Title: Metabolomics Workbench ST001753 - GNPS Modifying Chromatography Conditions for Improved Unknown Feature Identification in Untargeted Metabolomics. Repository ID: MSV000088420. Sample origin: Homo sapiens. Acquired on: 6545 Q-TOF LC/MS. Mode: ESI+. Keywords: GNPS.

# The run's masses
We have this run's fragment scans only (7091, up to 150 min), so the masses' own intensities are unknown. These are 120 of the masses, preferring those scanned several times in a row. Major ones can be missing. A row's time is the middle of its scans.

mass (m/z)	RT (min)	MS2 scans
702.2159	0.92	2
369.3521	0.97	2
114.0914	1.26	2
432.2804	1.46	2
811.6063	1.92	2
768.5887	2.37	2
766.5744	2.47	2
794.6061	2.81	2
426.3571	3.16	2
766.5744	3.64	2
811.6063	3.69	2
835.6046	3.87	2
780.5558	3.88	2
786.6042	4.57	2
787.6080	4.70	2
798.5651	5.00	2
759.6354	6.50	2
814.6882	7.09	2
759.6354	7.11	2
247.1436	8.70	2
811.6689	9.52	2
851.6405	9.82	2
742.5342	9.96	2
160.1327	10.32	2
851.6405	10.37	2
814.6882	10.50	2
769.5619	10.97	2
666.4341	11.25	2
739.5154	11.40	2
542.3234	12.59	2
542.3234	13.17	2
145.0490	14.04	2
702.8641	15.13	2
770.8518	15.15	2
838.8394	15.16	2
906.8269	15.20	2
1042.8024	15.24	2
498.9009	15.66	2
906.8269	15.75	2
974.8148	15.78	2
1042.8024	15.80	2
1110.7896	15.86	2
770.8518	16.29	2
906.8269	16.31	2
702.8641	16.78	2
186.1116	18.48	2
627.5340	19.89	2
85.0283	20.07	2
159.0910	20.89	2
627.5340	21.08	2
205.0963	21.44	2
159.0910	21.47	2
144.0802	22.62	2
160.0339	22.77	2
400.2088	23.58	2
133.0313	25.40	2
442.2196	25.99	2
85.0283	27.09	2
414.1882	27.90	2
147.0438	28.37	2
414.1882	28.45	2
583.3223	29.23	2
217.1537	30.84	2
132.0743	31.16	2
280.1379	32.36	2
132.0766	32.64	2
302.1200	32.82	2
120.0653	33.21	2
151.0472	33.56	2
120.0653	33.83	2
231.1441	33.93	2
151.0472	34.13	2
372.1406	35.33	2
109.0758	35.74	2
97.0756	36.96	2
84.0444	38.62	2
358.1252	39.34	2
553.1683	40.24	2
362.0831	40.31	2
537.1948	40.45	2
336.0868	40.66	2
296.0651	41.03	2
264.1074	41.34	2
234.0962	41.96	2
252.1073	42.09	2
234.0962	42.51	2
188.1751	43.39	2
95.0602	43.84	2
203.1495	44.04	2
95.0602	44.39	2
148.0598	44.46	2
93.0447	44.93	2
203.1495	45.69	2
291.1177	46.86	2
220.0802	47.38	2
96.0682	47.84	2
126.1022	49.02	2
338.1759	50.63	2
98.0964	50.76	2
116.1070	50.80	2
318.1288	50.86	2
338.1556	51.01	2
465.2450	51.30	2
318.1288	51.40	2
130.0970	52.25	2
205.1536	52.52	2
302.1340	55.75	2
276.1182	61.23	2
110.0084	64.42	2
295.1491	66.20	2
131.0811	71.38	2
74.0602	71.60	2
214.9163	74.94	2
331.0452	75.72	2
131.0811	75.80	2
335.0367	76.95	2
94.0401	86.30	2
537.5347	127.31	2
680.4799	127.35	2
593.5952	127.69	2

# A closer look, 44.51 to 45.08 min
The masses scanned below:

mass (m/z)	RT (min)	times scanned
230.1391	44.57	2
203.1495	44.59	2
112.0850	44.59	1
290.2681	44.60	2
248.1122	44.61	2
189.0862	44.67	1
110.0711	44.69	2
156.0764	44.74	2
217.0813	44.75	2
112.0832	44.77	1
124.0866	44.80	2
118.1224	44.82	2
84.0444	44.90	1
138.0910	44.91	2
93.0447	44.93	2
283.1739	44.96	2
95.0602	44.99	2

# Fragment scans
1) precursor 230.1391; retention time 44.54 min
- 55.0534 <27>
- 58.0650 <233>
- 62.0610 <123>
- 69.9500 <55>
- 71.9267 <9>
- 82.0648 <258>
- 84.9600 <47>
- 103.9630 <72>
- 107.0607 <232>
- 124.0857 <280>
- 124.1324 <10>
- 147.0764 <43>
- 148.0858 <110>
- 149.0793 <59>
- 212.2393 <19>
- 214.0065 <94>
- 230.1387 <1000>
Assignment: Ion formula C12H16N5+; adduct and structure open. Class: Diazines.
Fragment ions:
55.0534: C4H7+
58.0650: C3H8N+
82.0648: C5H8N+
107.0607: C6H7N2+
124.0857: C6H10N3+
148.0858: C8H10N3+ (C4H6N2 lost)
230.1387: precursor

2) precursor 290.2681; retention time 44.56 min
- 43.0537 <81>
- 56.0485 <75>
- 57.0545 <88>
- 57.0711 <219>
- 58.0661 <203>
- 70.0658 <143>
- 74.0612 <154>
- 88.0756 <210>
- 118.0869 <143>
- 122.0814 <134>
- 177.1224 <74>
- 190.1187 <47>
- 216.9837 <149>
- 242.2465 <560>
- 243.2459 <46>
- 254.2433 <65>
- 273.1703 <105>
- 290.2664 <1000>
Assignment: Ion formula C16H36NO3+; adduct and structure open. Class: Organonitrogen compounds.
Ranked candidates for C16H35NO3 [M+H]+:
N,N-bis(2-hydroxyethyl)dodecan-1-amine oxide, CCCCCCCCCCCC[N+]([O-])(CCO)CCO, p=52%
none of these, p=48%
Fragment ions:
43.0537: C3H7+
56.0485: C3H6N+
58.0661: C3H8N+
70.0658: C4H8N+
74.0612: C3H8NO+
88.0756: C4H10NO+
118.0869: C5H12NO2+
122.0814: C4H12NO3+
242.2465: C15H32NO+ (CH4O2 lost)
290.2664: precursor

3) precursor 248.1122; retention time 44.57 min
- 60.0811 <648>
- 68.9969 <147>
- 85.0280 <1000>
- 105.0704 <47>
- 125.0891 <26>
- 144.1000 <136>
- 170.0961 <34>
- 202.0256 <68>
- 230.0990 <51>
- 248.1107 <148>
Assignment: Fragments are those of a acylcarnitine. Mass fits CAR 3:1;O2, C10H17NO6, as [M+H]+.
Fragment ions:
60.0811: C3H10N+
68.9969: C3HO2+
85.0280: C4H5O2+
105.0704: C8H9+
248.1107: precursor

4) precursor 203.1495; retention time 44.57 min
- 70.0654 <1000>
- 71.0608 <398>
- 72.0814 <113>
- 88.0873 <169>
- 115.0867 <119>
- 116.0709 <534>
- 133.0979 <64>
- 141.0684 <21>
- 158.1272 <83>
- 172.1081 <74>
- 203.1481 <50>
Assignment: [M+H]+ of Symmetric dimethylarginine (C8H18N4O2); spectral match. CN=C(NC)NCCCC(N)C(=O)O. Compound class: Organic acids and derivatives / Carboxylic acids and derivatives.
Fragment ions:
70.0654: C4H8N+
71.0608: C3H7N2+
72.0814: C4H10N+
88.0873: C3H10N3+
115.0867: C5H11N2O+ (C3H8N2O lost)
116.0709: C5H10NO2+ (piece *CCCC(N)C(=O)O)
133.0979: C5H13N2O2+ (piece *NCCCC(N)C(=O)O)
172.1081: C7H14N3O2+ (CH5N lost)
203.1481: precursor

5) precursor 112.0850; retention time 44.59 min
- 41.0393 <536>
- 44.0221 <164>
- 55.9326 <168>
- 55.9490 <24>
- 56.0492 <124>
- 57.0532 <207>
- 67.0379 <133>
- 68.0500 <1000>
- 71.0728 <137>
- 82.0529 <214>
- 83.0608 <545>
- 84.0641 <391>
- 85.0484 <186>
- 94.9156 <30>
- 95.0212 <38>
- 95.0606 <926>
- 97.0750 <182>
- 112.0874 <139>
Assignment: Ion C5H10N3+, likely [M+H]+ of C5H9N3; structure open.
Fragment ions:
41.0393: C3H5+ (C2H5N3 lost)
56.0492: C3H6N+ (C2H4N2 lost)
68.0500: C4H6N+ (CH4N2 lost)
83.0608: C4H7N2+ (CH3N lost)
95.0606: C5H7N2+ (NH3 lost)
112.0874: precursor

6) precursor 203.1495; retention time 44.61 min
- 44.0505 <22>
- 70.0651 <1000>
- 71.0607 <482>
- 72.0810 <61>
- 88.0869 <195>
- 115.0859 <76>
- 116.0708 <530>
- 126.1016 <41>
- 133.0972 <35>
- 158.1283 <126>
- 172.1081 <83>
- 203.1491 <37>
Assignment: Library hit: Symmetric dimethylarginine; C8H18N4O2; [M+H]+; CN=C(NC)NCCCC(N)C(=O)O. Class: Organic acids and derivatives / Carboxylic acids and derivatives.
Fragment ions:
70.0651: C4H8N+
71.0607: C3H7N2+
72.0810: C4H10N+
88.0869: C3H10N3+
115.0859: C5H11N2O+ (C3H8N2O lost)
116.0708: C5H10NO2+ (piece *CCCC(N)C(=O)O)
126.1016: C6H12N3+ (C2H7NO2 lost)
133.0972: C5H13N2O2+ (piece *NCCCC(N)C(=O)O)
158.1283: C7H16N3O+ (CH3NO lost)
172.1081: C7H14N3O2+ (CH5N lost)
203.1491: precursor

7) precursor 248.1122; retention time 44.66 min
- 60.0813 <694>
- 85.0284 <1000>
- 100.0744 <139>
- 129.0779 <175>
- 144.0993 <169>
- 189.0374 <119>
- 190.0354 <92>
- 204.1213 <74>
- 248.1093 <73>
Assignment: Lipid: CAR 3:1;O2 (C10H17NO6, [M+H]+). The places of the oxygens and of any double bond are not determined.
Fragment ions:
60.0813: C3H10N+
85.0284: C4H5O2+
100.0744: C5H10NO+
190.0354: C6H8NO6+ (C4H10 lost)
204.1213: C9H18NO4+ (CO2 lost)

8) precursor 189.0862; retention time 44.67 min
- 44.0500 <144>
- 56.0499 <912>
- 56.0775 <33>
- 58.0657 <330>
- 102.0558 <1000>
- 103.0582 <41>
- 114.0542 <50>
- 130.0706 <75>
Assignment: Ion formula C7H13N2O4+; adduct and structure open. Class: Carboxylic acids and derivatives.
Fragment ions:
44.0500: C2H6N+
56.0499: C3H6N+
58.0657: C3H8N+
102.0558: C4H8NO2+ (C3H5NO2 lost)
114.0542: C5H8NO2+ (C2H5NO2 lost)

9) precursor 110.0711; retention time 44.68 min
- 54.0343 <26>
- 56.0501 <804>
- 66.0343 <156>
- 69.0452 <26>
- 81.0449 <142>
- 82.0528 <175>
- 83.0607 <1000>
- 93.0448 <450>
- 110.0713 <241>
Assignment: Ion formula C5H8N3+; adduct and structure open.
Fragment ions:
56.0501: C3H6N+ (C2H2N2 lost)
66.0343: C4H4N+ (CH4N2 lost)
81.0449: C4H5N2+ (CH3N lost)
83.0607: C4H7N2+ (HCN lost)
93.0448: C5H5N2+ (NH3 lost)
110.0713: precursor

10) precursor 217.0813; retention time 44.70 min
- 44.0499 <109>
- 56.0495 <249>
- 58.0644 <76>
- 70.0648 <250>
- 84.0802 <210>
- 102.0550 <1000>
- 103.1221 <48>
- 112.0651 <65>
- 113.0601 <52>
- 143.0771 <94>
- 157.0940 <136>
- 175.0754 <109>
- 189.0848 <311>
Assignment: Ion C8H13N2O5+, likely [M+H]+ of C8H12N2O5; structure open. Class: Carboxylic acids and derivatives.
Ranked candidates:
2-[4-(carboxymethyl)-3-oxopiperazin-1-yl]acetic acid, O=C(O)CN1CCN(CC(=O)O)C(=O)C1 as [M+H]+, p=22%
Ethylenediaminetriacetic acid, O=C(O)CNCCN(CC(=O)O)CC(=O)O as [M+H-H2O]+, p=10%
none of these, p=68%
Fragment ions:
44.0499: C2H6N+
56.0495: C3H6N+
58.0644: C3H8N+
70.0648: C4H8N+
84.0802: C5H10N+
102.0550: C4H8NO2+
113.0601: C6H9O2+

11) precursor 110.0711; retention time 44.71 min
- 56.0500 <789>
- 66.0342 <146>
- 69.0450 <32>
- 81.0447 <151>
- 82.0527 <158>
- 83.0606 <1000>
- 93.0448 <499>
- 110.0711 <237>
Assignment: Ion formula C5H8N3+; adduct and structure open.
Fragment ions:
56.0500: C3H6N+ (C2H2N2 lost)
66.0342: C4H4N+ (CH4N2 lost)
81.0447: C4H5N2+ (CH3N lost)
83.0606: C4H7N2+ (HCN lost)
93.0448: C5H5N2+ (NH3 lost)
110.0711: precursor

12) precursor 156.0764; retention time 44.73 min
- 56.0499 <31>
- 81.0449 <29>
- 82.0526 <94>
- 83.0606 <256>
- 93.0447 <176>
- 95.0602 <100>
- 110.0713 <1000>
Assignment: Putatively histidine (C6H9N3O2, [M+H]+): NC(Cc1c[nH]cn1)C(=O)O. Belongs to Organic acids and derivatives / Carboxylic acids and derivatives.
Fragment ions:
56.0499: C3H6N+
81.0449: C4H5N2+ (piece *Cc1c[nH]cn1)
83.0606: C4H7N2+ (piece *Cc1c[nH]cn1)
93.0447: C5H5N2+ (CH5NO2 lost)
95.0602: C5H7N2+ (CH3NO2 lost)
110.0713: C5H8N3+ histidine immonium

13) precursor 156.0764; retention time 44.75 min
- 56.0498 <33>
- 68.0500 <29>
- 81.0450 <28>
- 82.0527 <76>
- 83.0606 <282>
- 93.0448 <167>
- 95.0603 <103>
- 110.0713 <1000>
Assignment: Level 2: histidine | C6H9N3O2 | [M+H]+ | NC(Cc1c[nH]cn1)C(=O)O. Class: Organic acids and derivatives > Carboxylic acids and derivatives.
Fragment ions:
56.0498: C3H6N+
68.0500: C4H6N+ (C2H4N2O2 lost)
81.0450: C4H5N2+ (piece *Cc1c[nH]cn1)
83.0606: C4H7N2+ (piece *Cc1c[nH]cn1)
93.0448: C5H5N2+ (CH5NO2 lost)
95.0603: C5H7N2+ (CH3NO2 lost)
110.0713: C5H8N3+ histidine immonium

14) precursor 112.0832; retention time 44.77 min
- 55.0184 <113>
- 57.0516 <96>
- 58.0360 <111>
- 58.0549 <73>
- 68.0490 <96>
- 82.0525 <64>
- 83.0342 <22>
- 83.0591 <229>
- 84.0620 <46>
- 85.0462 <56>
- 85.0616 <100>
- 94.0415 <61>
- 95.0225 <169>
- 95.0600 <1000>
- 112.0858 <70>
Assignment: No annotation.

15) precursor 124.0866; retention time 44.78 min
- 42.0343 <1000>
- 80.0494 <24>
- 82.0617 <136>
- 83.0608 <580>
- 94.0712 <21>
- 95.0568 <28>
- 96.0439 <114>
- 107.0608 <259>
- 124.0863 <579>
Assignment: Ion formula C6H10N3+; adduct and structure open.
Fragment ions:
42.0343: C2H4N+ (C4H6N2 lost)
83.0608: C4H7N2+ (C2H3N lost)
107.0608: C6H7N2+ (NH3 lost)
124.0863: precursor

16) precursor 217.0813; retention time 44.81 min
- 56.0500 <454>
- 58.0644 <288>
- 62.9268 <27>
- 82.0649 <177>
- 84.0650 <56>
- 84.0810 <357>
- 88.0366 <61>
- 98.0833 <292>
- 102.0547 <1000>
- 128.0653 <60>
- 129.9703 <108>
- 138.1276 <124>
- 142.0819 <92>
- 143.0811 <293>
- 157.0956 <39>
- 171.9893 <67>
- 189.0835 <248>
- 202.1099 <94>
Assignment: Ion C8H13N2O5+, likely [M+H]+ of C8H12N2O5; structure open. Class: Carboxylic acids and derivatives.
Ranked candidates:
2-[4-(carboxymethyl)-3-oxopiperazin-1-yl]acetic acid, O=C(O)CN1CCN(CC(=O)O)C(=O)C1 as [M+H]+, p=21%
Ethylenediaminetriacetic acid, O=C(O)CNCCN(CC(=O)O)CC(=O)O as [M+H-H2O]+, p=10%
none of these, p=69%
Fragment ions:
56.0500: C3H6N+
58.0644: C3H8N+
82.0649: C5H8N+
84.0810: C5H10N+
102.0547: C4H8NO2+
143.0811: C6H11N2O2+ (C2H2O3 lost)

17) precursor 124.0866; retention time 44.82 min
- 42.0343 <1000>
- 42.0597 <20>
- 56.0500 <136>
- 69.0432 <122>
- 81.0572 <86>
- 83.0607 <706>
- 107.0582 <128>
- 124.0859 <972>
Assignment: Ion formula C6H10N3+; adduct and structure open.
Fragment ions:
42.0343: C2H4N+ (C4H6N2 lost)
56.0500: C3H6N+ (C3H4N2 lost)
83.0607: C4H7N2+ (C2H3N lost)
124.0859: precursor

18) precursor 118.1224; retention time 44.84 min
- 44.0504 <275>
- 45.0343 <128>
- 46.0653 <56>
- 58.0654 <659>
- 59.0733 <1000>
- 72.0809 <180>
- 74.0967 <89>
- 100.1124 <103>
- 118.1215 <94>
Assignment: Ion formula C6H16NO+; adduct and structure open. Class: Organonitrogen compounds.
Fragment ions:
44.0504: C2H6N+ (C4H10O lost)
45.0343: C2H5O+ (C4H11N lost)
46.0653: C2H8N+ (C4H8O lost)
58.0654: C3H8N+ (C3H8O lost)
72.0809: C4H10N+ (C2H6O lost)
74.0967: C4H12N+ (C2H4O lost)
100.1124: C6H14N+ (H2O lost)
118.1215: precursor

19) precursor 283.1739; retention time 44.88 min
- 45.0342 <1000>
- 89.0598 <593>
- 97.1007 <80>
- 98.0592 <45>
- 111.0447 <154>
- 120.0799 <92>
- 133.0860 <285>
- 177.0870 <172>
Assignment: Best structure, with high confidence: Hexaethylene glycol, OCCOCCOCCOCCOCCOCCO (C12H26O7, [M+H]+). Class: Organooxygen compounds.
Ranked candidates for C12H26O7 [M+H]+:
Hexaethylene glycol, OCCOCCOCCOCCOCCOCCO, p=95%
none of these, p=5%
Fragment ions:
45.0342: C2H5O+
89.0598: C4H9O2+ (piece *CCOCCO)
97.1007: C7H13+
111.0447: C6H7O2+
133.0860: C6H13O3+ (piece *CCOCCOCCO)

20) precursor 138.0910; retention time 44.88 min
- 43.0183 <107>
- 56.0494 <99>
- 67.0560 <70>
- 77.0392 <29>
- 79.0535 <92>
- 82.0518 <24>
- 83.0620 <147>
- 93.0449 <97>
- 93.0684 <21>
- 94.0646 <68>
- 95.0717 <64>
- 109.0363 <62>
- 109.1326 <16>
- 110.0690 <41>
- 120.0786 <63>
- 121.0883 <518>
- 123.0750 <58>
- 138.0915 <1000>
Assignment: Ion C8H12NO+, likely [M+H]+ of C8H11NO; structure open.
Ranked candidates for C8H11NO [M+H]+:
5-oxa-1-azatricyclo[5.2.1.04,10]dec-7-ene, C1=C2COC3CCN(C1)C23, p=13%
ON=C1CCC2=C1CCC2, p=5%
none of these, p=82%
Fragment ions:
43.0183: C2H3O+ (C6H9N lost)
56.0494: C3H6N+ (C5H6O lost)
77.0392: C6H5+ (C2H7NO lost)
79.0535: C6H7+ (C2H5NO lost)
94.0646: C6H8N+ (C2H4O lost)
121.0883: C8H11N+•
138.0915: precursor

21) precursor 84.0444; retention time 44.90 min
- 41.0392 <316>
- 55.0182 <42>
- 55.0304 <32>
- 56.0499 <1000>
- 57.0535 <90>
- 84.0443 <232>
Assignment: Ion C4H6NO+, likely [M+H]+ of C4H5NO; structure open.
Ranked candidates for C4H5NO [M+H]+:
1H-pyrrol-2-ol, Oc1ccc[nH]1, p=4%
3-methylideneazetidin-2-one, C=C1CNC1=O, p=4%
allyl isocyanate, C=CCN=C=O, p=4%
none of these, p=88%
Fragment ions:
41.0392: C3H5+ (HNCO lost)
55.0182: C3H3O+ (CH3N lost)
56.0499: C3H6N+ (CO lost)
84.0443: precursor

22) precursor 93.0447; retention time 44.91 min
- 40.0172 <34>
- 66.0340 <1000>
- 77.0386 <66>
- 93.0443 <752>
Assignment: Ion formula C5H5N2+; adduct and structure open.
Fragment ions:
66.0340: C4H4N+ (HCN lost)
93.0443: precursor

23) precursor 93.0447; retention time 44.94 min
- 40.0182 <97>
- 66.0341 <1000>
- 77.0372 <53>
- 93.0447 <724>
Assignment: Ion formula C5H5N2+; adduct and structure open.
Fragment ions:
40.0182: C2H2N+ (C3H3N lost)
66.0341: C4H4N+ (HCN lost)
93.0447: precursor

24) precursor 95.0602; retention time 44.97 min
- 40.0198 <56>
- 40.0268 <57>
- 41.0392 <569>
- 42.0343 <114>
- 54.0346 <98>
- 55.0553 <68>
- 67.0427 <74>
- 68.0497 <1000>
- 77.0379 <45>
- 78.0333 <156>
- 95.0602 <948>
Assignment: Ion C5H7N2+, likely [M+H]+ of C5H6N2; structure open.
Fragment ions:
41.0392: C3H5+ (C2H2N2 lost)
42.0343: C2H4N+ (C3H3N lost)
54.0346: C3H4N+ (C2H3N lost)
55.0553: C4H7+ (CN2 lost)
68.0497: C4H6N+ (HCN lost)
78.0333: C5H4N+ (NH3 lost)
95.0602: precursor

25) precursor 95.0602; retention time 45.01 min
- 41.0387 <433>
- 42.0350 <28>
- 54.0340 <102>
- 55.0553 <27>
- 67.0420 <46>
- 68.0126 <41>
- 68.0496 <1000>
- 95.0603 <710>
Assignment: Ion C5H7N2+, likely [M+H]+ of C5H6N2; structure open.
Fragment ions:
41.0387: C3H5+ (C2H2N2 lost)
54.0340: C3H4N+ (C2H3N lost)
68.0496: C4H6N+ (HCN lost)
95.0603: precursor

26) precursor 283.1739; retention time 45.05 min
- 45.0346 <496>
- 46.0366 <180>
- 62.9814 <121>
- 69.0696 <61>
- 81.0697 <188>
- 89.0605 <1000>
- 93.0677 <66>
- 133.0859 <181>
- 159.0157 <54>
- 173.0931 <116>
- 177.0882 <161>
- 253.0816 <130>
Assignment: Best structure, with high confidence: Hexaethylene glycol, OCCOCCOCCOCCOCCOCCO (C12H26O7, [M+H]+). Class: Organooxygen compounds.
Ranked candidates for C12H26O7 [M+H]+:
Hexaethylene glycol, OCCOCCOCCOCCOCCOCCO, p=91%
none of these, p=9%
Fragment ions:
45.0346: C2H5O+
69.0696: C5H9+
81.0697: C6H9+
89.0605: C4H9O2+ (piece *CCOCCO)
133.0859: C6H13O3+ (piece *CCOCCOCCO)

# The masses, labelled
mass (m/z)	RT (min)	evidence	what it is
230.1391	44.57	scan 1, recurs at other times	C12H16N5+ (perhaps background, or a peak's tail)
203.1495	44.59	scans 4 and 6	putatively Symmetric dimethylarginine, C8H18N4O2 [M+H]+
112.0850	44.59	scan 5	probably C5H9N3 [M+H]+
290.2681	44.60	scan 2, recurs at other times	C16H36NO3+ (perhaps background, or a peak's tail)
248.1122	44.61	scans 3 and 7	CAR 3:1;O2, C10H17NO6 [M+H]+
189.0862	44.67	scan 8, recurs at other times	C7H13N2O4+ (perhaps background, or a peak's tail)
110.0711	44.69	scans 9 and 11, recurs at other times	C5H8N3+ (perhaps background, or a peak's tail)
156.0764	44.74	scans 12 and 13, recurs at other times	putatively histidine, C6H9N3O2 [M+H]+ (perhaps background, or a peak's tail)
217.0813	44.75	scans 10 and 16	probably C8H12N2O5 [M+H]+
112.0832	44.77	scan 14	no label
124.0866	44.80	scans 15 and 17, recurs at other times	C6H10N3+ (perhaps background, or a peak's tail)
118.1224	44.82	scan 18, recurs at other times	C6H16NO+ (perhaps background, or a peak's tail)
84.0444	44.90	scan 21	probably C4H5NO [M+H]+
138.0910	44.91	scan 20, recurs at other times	probably C8H11NO [M+H]+ (perhaps background, or a peak's tail)
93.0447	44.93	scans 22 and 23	C5H5N2+
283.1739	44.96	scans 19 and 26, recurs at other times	Hexaethylene glycol, C12H26O7 [M+H]+, usually a lab contaminant (perhaps background, or a peak's tail)
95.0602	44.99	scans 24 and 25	probably C5H6N2 [M+H]+